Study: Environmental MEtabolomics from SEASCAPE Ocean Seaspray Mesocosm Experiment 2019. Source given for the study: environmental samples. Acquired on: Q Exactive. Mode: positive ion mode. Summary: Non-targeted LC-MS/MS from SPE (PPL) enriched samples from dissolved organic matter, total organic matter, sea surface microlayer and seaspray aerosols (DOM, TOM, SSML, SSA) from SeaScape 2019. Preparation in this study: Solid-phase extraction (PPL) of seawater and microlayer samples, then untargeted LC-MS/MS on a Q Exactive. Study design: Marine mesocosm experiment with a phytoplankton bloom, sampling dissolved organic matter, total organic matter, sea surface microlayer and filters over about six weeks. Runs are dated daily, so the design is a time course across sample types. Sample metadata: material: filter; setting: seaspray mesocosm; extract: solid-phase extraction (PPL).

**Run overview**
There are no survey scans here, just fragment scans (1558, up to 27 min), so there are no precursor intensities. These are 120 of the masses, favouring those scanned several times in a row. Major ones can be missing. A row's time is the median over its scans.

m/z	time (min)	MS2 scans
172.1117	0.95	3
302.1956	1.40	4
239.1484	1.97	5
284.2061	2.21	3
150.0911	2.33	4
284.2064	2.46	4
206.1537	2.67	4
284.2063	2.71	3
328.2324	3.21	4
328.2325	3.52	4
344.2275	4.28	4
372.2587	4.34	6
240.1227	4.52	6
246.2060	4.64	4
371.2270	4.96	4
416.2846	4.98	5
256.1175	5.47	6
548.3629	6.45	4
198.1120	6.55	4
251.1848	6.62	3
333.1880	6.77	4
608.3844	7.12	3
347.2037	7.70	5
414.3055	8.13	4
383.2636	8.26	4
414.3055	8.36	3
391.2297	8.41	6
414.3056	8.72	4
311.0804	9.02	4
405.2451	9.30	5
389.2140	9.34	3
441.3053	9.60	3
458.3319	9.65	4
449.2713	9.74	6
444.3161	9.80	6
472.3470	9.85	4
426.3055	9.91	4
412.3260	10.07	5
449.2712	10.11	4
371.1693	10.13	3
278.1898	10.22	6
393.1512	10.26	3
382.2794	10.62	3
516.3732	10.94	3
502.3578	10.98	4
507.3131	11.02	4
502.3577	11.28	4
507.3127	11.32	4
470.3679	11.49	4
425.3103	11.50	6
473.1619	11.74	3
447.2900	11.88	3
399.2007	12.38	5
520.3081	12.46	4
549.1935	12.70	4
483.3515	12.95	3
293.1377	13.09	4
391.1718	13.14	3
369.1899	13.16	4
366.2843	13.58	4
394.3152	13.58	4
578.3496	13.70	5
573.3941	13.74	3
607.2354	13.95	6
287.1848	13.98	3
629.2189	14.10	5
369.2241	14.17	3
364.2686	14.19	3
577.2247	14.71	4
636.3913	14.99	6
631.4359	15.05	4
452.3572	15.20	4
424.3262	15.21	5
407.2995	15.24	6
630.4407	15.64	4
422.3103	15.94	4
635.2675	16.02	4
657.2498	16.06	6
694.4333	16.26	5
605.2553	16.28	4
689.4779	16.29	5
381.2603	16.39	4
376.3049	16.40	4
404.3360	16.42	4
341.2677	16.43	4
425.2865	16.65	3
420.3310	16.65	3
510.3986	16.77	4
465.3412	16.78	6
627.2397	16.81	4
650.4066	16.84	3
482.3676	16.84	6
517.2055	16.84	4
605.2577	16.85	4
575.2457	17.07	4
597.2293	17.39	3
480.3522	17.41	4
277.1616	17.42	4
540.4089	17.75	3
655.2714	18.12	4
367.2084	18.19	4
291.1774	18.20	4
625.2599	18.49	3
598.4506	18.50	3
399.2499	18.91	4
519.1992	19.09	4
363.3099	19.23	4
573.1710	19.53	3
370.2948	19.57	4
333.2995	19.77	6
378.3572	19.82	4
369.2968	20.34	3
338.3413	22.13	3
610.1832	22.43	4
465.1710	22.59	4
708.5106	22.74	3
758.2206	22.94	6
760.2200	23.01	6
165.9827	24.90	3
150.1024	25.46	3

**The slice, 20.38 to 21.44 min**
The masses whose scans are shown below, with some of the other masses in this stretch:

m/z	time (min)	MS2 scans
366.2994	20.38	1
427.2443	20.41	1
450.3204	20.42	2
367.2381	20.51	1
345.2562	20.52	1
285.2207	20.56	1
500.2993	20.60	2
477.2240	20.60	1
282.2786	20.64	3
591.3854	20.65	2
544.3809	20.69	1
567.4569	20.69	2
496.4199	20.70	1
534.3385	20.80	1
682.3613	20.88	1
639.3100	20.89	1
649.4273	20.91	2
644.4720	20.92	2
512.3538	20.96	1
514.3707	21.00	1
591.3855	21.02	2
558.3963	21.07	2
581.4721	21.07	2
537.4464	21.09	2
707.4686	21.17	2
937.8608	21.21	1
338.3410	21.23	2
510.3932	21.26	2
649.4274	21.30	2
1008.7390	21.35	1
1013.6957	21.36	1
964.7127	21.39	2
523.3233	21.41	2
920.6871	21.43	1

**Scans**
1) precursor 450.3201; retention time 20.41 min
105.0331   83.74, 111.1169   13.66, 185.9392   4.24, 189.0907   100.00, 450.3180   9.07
The ion is C26H44NO5+.
Annotated peaks:
  105.0331: C7H5O+
  111.1169: C8H15+
  189.0907: C12H13O2+
  450.3180: C26H44NO5+ precursor

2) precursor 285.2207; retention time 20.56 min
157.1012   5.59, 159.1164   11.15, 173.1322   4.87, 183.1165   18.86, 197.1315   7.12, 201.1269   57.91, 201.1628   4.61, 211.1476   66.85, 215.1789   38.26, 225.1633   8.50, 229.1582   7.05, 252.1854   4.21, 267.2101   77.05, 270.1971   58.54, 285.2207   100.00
The ion is C20H29O+.
Annotated peaks:
  157.1012: C12H13+
  159.1164: C12H15+
  173.1322: C13H17+
  183.1165: C14H15+
  197.1315: C15H17+ (loss of C5H12O)
  201.1269: C14H17O+ (loss of C6H12)
  201.1628: C15H21+ (loss of C5H8O)
  211.1476: C16H19+ (loss of C4H10O)
  215.1789: C16H23+ (loss of C4H6O)
  225.1633: C17H21+ (loss of C3H8O)
  229.1582: C16H21O+ (loss of C4H8)
  267.2101: C20H27+ (loss of H2O)
  270.1971: C19H26O+•
  285.2207: C20H29O+ precursor

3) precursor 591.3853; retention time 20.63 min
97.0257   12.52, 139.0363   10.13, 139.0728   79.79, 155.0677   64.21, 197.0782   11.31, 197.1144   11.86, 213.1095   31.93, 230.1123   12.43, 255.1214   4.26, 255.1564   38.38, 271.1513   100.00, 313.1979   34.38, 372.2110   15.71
Tentative formulas, best first: C32H56NaO8+, score 0.31.

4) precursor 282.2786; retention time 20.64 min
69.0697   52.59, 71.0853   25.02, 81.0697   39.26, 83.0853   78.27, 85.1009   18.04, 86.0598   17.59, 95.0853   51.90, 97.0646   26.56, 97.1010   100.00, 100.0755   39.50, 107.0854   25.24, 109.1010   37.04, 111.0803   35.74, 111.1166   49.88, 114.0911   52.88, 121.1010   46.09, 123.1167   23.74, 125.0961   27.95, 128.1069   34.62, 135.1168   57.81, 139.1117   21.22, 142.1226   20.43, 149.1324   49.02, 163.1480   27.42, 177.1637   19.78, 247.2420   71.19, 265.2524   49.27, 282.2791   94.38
A weak lead: FA 18:1 amide, C18H35NO, [M+H]+.
Annotated peaks:
  69.0697: C5H9+
  71.0853: C5H11+
  81.0697: C6H9+
  83.0853: C6H11+
  85.1009: C6H13+
  86.0598: C4H8NO+
  95.0853: C7H11+
  97.0646: C6H9O+
  97.1010: C7H13+
  100.0755: C5H10NO+
  107.0854: C8H11+
  109.1010: C8H13+
  111.0803: C7H11O+
  111.1166: C8H15+
  114.0911: C6H12NO+
  121.1010: C9H13+
  123.1167: C9H15+
  125.0961: C8H13O+
  128.1069: C7H14NO+
  135.1168: C10H15+
  139.1117: C9H15O+
  142.1226: C8H16NO+
  149.1324: C11H17+
  247.2420: C18H31+ (loss of H2O + NH3)
  265.2524: C18H33O+ (loss of NH3)
  282.2791: C18H36NO+ precursor

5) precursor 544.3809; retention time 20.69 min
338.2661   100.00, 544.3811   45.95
Tentative formulas, best first: C27H55NNaO8+, score 0.52. Top candidate: [M+Na]+ of C27H55NO8.

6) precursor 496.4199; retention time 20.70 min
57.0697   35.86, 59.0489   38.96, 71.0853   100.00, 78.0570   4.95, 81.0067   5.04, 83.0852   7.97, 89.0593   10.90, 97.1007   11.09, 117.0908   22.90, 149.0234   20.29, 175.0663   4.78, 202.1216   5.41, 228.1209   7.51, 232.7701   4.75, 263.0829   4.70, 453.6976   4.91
Ion C26H58NO7+, likely [M+NH4]+ of C26H54O7; structure open. Likely class: Organooxygen compounds.
Possible structures for C26H54O7 [M+NH4]+ (probability):
  CCCCCCCCOCC(C)OCC(C)OCC(C)OCC(C)OCC(C)OCC(C)O (in silico) (0.14)
  CCCCC(CC)COCC(C)OCC(C)OCC(C)OCC(C)OCC(C)OCC(C)O (in silico) (0.06)
  CCCCCCCCOC(C)COC(C)COC(C)COC(C)COC(C)COC(C)CO (0.04)
  none of these (0.76)
Annotated peaks:
  57.0697: C4H9+
  59.0489: C3H7O+
  71.0853: C5H11+
  83.0852: C6H11+
  97.1007: C7H13+
  117.0908: C6H13O2+

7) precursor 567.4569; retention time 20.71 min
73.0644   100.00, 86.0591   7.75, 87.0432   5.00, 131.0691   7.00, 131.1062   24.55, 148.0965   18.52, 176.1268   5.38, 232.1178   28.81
By mass alone: 148.0965 C6H14NO3+, 131.1062 C7H15O2+, 73.0644 C4H9O+. Tentative formulas, best first: C29H63N2O8+, score 0.11.

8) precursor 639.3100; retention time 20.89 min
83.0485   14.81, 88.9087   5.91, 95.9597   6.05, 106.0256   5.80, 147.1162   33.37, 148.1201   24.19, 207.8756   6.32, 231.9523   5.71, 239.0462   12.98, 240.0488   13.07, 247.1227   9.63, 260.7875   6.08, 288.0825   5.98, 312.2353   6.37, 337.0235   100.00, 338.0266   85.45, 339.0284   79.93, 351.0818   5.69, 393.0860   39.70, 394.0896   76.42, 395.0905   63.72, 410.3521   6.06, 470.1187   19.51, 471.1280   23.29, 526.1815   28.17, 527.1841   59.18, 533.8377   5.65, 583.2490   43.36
By mass alone: 147.1162 C11H15+, 83.0485 C5H7O+.

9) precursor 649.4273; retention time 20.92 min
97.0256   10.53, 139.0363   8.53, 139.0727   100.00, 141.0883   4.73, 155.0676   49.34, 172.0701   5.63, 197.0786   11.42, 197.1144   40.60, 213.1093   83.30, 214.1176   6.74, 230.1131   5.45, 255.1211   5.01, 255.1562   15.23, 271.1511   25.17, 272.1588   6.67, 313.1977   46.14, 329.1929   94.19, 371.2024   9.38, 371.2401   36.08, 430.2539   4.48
Best ion formula, uncertain: C35H62NaO9+.
Annotated peaks:
  97.0256: C3H6NaO2+
  139.0363: C5H8NaO3+
  139.0727: C6H12NaO2+
  141.0883: C6H14NaO2+
  155.0676: C6H12NaO3+
  197.0786: C8H14NaO4+
  197.1144: C9H18NaO3+
  213.1093: C9H18NaO4+
  255.1211: C13H19O5+
  255.1562: C12H24NaO4+
  271.1511: C12H24NaO5+
  313.1977: C15H30NaO5+
  329.1929: C15H30NaO6+
  371.2024: C17H32NaO7+
  371.2401: C18H36NaO6+

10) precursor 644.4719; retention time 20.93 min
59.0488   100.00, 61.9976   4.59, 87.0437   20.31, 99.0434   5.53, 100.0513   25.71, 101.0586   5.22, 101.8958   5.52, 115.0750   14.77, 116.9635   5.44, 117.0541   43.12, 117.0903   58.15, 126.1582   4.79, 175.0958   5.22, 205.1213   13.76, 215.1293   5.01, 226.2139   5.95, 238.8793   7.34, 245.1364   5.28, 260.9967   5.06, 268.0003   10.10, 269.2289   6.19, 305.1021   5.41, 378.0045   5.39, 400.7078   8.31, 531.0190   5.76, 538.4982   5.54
By mass alone: 117.0903 C6H13O2+, 117.0541 C5H9O3+, 115.0750 C6H11O2+, 99.0434 C5H7O2+, 87.0437 C4H7O2+, 59.0488 C3H7O+.

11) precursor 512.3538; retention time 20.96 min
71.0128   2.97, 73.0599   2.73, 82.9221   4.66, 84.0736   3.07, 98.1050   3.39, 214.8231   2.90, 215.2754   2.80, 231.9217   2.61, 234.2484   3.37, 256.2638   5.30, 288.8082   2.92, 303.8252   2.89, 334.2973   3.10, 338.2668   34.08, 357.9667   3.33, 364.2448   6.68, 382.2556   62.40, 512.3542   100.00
Best ion formula, uncertain: C26H51NNaO7+. A better scan would help confirm this.
Annotated peaks:
  71.0128: C3H3O2+
  364.2448: C19H35NNaO4+
  382.2556: C19H37NNaO5+
  512.3542: C26H51NNaO7+ precursor

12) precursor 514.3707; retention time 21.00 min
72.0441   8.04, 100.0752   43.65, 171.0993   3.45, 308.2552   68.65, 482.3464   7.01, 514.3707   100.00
Ion C26H53NNaO7+, likely [M+Na]+ of C26H53NO7; structure open. A better scan would help confirm this.
Annotated peaks:
  72.0441: C3H6NO+
  100.0752: C5H10NO+
  171.0993: C7H16NaO3+
  308.2552: C17H35NNaO2+
  514.3707: C26H53NNaO7+ precursor

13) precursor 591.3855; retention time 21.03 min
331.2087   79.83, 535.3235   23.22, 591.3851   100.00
Ion C32H56NaO8+, likely [M+Na]+ of C32H56O8; structure open.
Annotated peaks:
  331.2087: C15H32NaO6+
  535.3235: C28H48NaO8+ (loss of C4H8)
  591.3851: C32H56NaO8+ precursor

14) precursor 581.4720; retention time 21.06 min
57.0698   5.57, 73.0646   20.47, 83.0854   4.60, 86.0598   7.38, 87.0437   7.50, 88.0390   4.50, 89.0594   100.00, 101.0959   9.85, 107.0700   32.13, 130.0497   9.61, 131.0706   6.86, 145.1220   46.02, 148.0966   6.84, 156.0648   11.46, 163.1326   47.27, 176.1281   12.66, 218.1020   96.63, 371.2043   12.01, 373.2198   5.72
Best ion formula, uncertain: C30H65N2O8+. This ion alone may not settle the call.
Annotated peaks:
  57.0698: C4H9+
  73.0646: C4H9O+
  83.0854: C6H11+
  86.0598: C4H8NO+
  87.0437: C4H7O2+
  88.0390: C3H6NO2+
  101.0959: C6H13O+
  107.0700: C4H11O3+
  130.0497: C5H8NO3+
  131.0706: C6H11O3+
  145.1220: C8H17O2+
  148.0966: C6H14NO3+
  156.0648: C7H10NO3+
  163.1326: C8H19O3+
  176.1281: C8H18NO3+
  218.1020: C9H16NO5+

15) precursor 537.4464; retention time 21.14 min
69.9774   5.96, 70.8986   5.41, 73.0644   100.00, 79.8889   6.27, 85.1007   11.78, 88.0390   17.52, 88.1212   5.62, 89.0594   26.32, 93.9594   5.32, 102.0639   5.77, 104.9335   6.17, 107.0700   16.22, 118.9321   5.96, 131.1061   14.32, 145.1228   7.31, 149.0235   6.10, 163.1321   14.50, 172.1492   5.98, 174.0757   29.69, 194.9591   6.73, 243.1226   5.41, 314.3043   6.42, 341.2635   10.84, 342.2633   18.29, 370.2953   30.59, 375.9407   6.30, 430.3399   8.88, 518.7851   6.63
Best ion formula, uncertain: C28H61N2O7+. This ion alone may not settle the call.
Annotated peaks:
  73.0644: C4H9O+
  85.1007: C6H13+
  88.0390: C3H6NO2+
  107.0700: C4H11O3+
  131.1061: C7H15O2+
  145.1228: C8H17O2+
  149.0235: C8H5O3+
  163.1321: C8H19O3+
  174.0757: C7H12NO4+
  243.1226: C12H19O5+
  314.3043: C19H40NO2+

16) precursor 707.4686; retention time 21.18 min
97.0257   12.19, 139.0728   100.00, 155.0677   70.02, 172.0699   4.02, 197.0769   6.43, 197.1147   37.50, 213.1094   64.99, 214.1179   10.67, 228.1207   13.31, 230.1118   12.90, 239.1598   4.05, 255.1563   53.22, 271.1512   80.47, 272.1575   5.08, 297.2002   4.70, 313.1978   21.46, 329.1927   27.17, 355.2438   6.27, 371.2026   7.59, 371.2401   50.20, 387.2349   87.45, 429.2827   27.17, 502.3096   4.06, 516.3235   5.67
Best ion formula, uncertain: C35H72KO11+. This ion alone may not settle the call. Much of the strong signal is not assigned to this ion.

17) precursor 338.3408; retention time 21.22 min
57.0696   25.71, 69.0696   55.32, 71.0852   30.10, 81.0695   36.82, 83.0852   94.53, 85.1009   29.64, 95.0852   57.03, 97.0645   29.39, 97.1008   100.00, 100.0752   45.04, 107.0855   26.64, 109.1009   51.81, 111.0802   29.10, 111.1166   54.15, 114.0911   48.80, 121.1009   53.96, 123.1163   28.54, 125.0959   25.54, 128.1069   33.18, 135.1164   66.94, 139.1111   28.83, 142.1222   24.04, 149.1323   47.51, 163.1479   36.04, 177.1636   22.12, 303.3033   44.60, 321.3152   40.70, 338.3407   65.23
Ion C22H44NO+, likely [M+H]+ of C22H43NO; structure open. Likely class: Fatty Acyls.
Annotated peaks:
  57.0696: C4H9+
  69.0696: C5H9+
  71.0852: C5H11+
  81.0695: C6H9+
  83.0852: C6H11+
  85.1009: C6H13+
  95.0852: C7H11+
  97.0645: C6H9O+
  97.1008: C7H13+
  100.0752: C5H10NO+
  107.0855: C8H11+
  109.1009: C8H13+
  111.0802: C7H11O+
  111.1166: C8H15+
  114.0911: C6H12NO+
  121.1009: C9H13+
  123.1163: C9H15+
  125.0959: C8H13O+
  128.1069: C7H14NO+
  135.1164: C10H15+
  139.1111: C9H15O+
  142.1222: C8H16NO+
  149.1323: C11H17+
  163.1479: C12H19+
  177.1636: C13H21+
  303.3033: C22H39+ (loss of H2O + NH3)
  321.3152: C22H41O+ (loss of NH3)
  338.3407: C22H44NO+ precursor

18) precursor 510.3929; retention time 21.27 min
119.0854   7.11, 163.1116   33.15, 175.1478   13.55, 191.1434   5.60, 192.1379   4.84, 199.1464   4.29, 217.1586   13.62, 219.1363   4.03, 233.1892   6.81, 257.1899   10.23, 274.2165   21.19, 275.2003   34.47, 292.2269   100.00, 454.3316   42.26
Ion C33H52NO3+, likely [M+H]+ of C33H51NO3; structure open.
Annotated peaks:
  119.0854: C9H11+
  163.1116: C11H15O+
  175.1478: C13H19+
  191.1434: C13H19O+
  192.1379: C12H18NO+
  217.1586: C15H21O+
  233.1892: C16H25O+
  257.1899: C18H25O+
  274.2165: C18H28NO+
  275.2003: C18H27O2+
  292.2269: C18H30NO2+
  454.3316: C29H44NO3+ (loss of C4H8)

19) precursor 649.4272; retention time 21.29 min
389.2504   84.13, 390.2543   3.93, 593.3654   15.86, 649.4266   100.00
Best ion formula, uncertain: C35H62NaO9+.
Annotated peaks:
  389.2504: C18H38NaO7+
  593.3654: C31H54NaO9+ (loss of C4H8)
  649.4266: C35H62NaO9+ precursor

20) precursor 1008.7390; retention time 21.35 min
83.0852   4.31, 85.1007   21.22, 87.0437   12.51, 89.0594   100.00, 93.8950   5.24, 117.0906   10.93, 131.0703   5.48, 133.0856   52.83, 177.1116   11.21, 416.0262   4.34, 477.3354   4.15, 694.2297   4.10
Tentatively CCCCCCCCCCCCCCCCOCCOCCOCCOCCOCCOCCOCCOCCOCCOCCOCCOCCOCCOCCOCCOCCOCCO or a related isomer (C50H102O18, [M+NH4]+).
Annotated peaks:
  83.0852: C6H11+
  85.1007: C6H13+
  87.0437: C4H7O2+
  89.0594: C4H9O2+
  117.0906: C6H13O2+
  131.0703: C6H11O3+
  133.0856: C6H13O3+
  177.1116: C8H17O4+
  477.3354: C32H45O3+

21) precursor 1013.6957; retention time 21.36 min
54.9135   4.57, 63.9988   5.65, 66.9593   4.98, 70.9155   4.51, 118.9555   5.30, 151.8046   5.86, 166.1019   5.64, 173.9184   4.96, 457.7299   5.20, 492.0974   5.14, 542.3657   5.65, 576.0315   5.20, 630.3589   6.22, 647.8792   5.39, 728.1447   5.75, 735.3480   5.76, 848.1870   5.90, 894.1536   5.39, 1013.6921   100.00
Appears at about the same time as scan 20, and the two masses fit one molecule, C50H102O18, as [M+NH4]+ there and [M+Na]+ here. So this ion is probably C50H102NaO18+.

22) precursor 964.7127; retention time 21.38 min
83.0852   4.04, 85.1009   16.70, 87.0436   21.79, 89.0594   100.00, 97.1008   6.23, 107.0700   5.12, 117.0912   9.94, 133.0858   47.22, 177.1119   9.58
Tentatively CCCCCCCCCCCCCCCCOCCOCCOCCOCCOCCOCCOCCOCCOCCOCCOCCOCCOCCOCCOCCOCCO or a related isomer (C48H98O17, [M+NH4]+). Likely class: Organooxygen compounds.
Annotated peaks:
  83.0852: C6H11+
  85.1009: C6H13+
  87.0436: C4H7O2+
  89.0594: C4H9O2+
  97.1008: C7H13+
  107.0700: C4H11O3+
  117.0912: C6H13O2+
  133.0858: C6H13O3+
  177.1119: C8H17O4+

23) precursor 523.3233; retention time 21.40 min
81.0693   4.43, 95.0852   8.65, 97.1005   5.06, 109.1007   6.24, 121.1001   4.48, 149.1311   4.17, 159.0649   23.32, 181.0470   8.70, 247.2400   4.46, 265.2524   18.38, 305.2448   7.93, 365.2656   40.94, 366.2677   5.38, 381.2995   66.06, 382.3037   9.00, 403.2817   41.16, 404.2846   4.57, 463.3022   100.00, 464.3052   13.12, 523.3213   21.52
Ion C27H48NaO8+, likely [M+Na]+ of C27H48O8; structure open.
Annotated peaks:
  81.0693: C6H9+
  95.0852: C7H11+
  97.1005: C7H13+
  109.1007: C8H13+
  121.1001: C9H13+
  149.1311: C11H17+
  159.0649: C7H11O4+
  181.0470: C7H10NaO4+
  265.2524: C18H33O+
  305.2448: C18H34NaO2+
  365.2656: C20H38NaO4+
  381.2995: C23H41O4+
  403.2817: C23H40NaO4+
  463.3022: C25H44NaO6+ (loss of C2H4O2)
  523.3213: C27H48NaO8+ precursor

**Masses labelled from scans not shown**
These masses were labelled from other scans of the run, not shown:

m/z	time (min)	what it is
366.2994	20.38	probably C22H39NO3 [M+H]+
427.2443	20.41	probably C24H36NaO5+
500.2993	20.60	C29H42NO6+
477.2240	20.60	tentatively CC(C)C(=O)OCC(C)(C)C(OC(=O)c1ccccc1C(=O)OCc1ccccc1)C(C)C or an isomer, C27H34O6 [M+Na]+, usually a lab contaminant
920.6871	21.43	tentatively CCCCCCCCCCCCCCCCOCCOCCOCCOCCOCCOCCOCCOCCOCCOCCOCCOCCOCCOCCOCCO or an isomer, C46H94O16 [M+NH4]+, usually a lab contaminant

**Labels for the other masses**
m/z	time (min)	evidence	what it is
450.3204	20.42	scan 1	C26H44NO5+
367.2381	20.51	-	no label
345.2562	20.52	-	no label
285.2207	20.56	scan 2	C20H29O+
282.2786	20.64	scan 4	tentatively FA 18:1 amide, C18H35NO [M+H]+, usually a lab contaminant
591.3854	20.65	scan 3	no label
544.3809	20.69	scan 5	no label
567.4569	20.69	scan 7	no label
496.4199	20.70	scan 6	probably C26H54O7 [M+NH4]+
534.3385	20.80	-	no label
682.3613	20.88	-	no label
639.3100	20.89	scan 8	no label
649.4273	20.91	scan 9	tentatively C35H62NaO9+
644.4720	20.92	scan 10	no label
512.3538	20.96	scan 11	tentatively C26H51NNaO7+
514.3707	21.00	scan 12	probably C26H53NO7 [M+Na]+
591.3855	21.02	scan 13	probably C32H56O8 [M+Na]+
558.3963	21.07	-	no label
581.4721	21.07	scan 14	tentatively C30H65N2O8+
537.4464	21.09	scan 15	tentatively C28H61N2O7+
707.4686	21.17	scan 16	tentatively C35H72KO11+ (the spectrum may be mixed)
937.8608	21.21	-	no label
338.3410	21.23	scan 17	probably C22H43NO [M+H]+
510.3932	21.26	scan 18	probably C33H51NO3 [M+H]+
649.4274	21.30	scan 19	tentatively C35H62NaO9+
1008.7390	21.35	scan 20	tentatively CCCCCCCCCCCCCCCCOCCOCCOCCOCCOCCOCCOCCOCCOCCOCCOCCOCCOCCOCCOCCOCCOCCO or an isomer, C50H102O18 [M+NH4]+, usually a lab contaminant
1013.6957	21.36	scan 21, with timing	probably [M+Na]+ of the molecule that gives 1008.7390 (C50H102O18), usually a lab contaminant
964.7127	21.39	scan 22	tentatively CCCCCCCCCCCCCCCCOCCOCCOCCOCCOCCOCCOCCOCCOCCOCCOCCOCCOCCOCCOCCOCCO or an isomer, C48H98O17 [M+NH4]+, usually a lab contaminant
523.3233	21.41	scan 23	probably C27H48O8 [M+Na]+

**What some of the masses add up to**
- At 21.35 min, 2 masses probably come from one molecule, tentatively CCCCCCCCCCCCCCCCOCCOCCOCCOCCOCCOCCOCCOCCOCCOCCOCCOCCOCCOCCOCCOCCOCCO or an isomer (C50H102O18), usually a lab contaminant: 1008.7390 [M+NH4]+ and 1013.6957 [M+Na]+.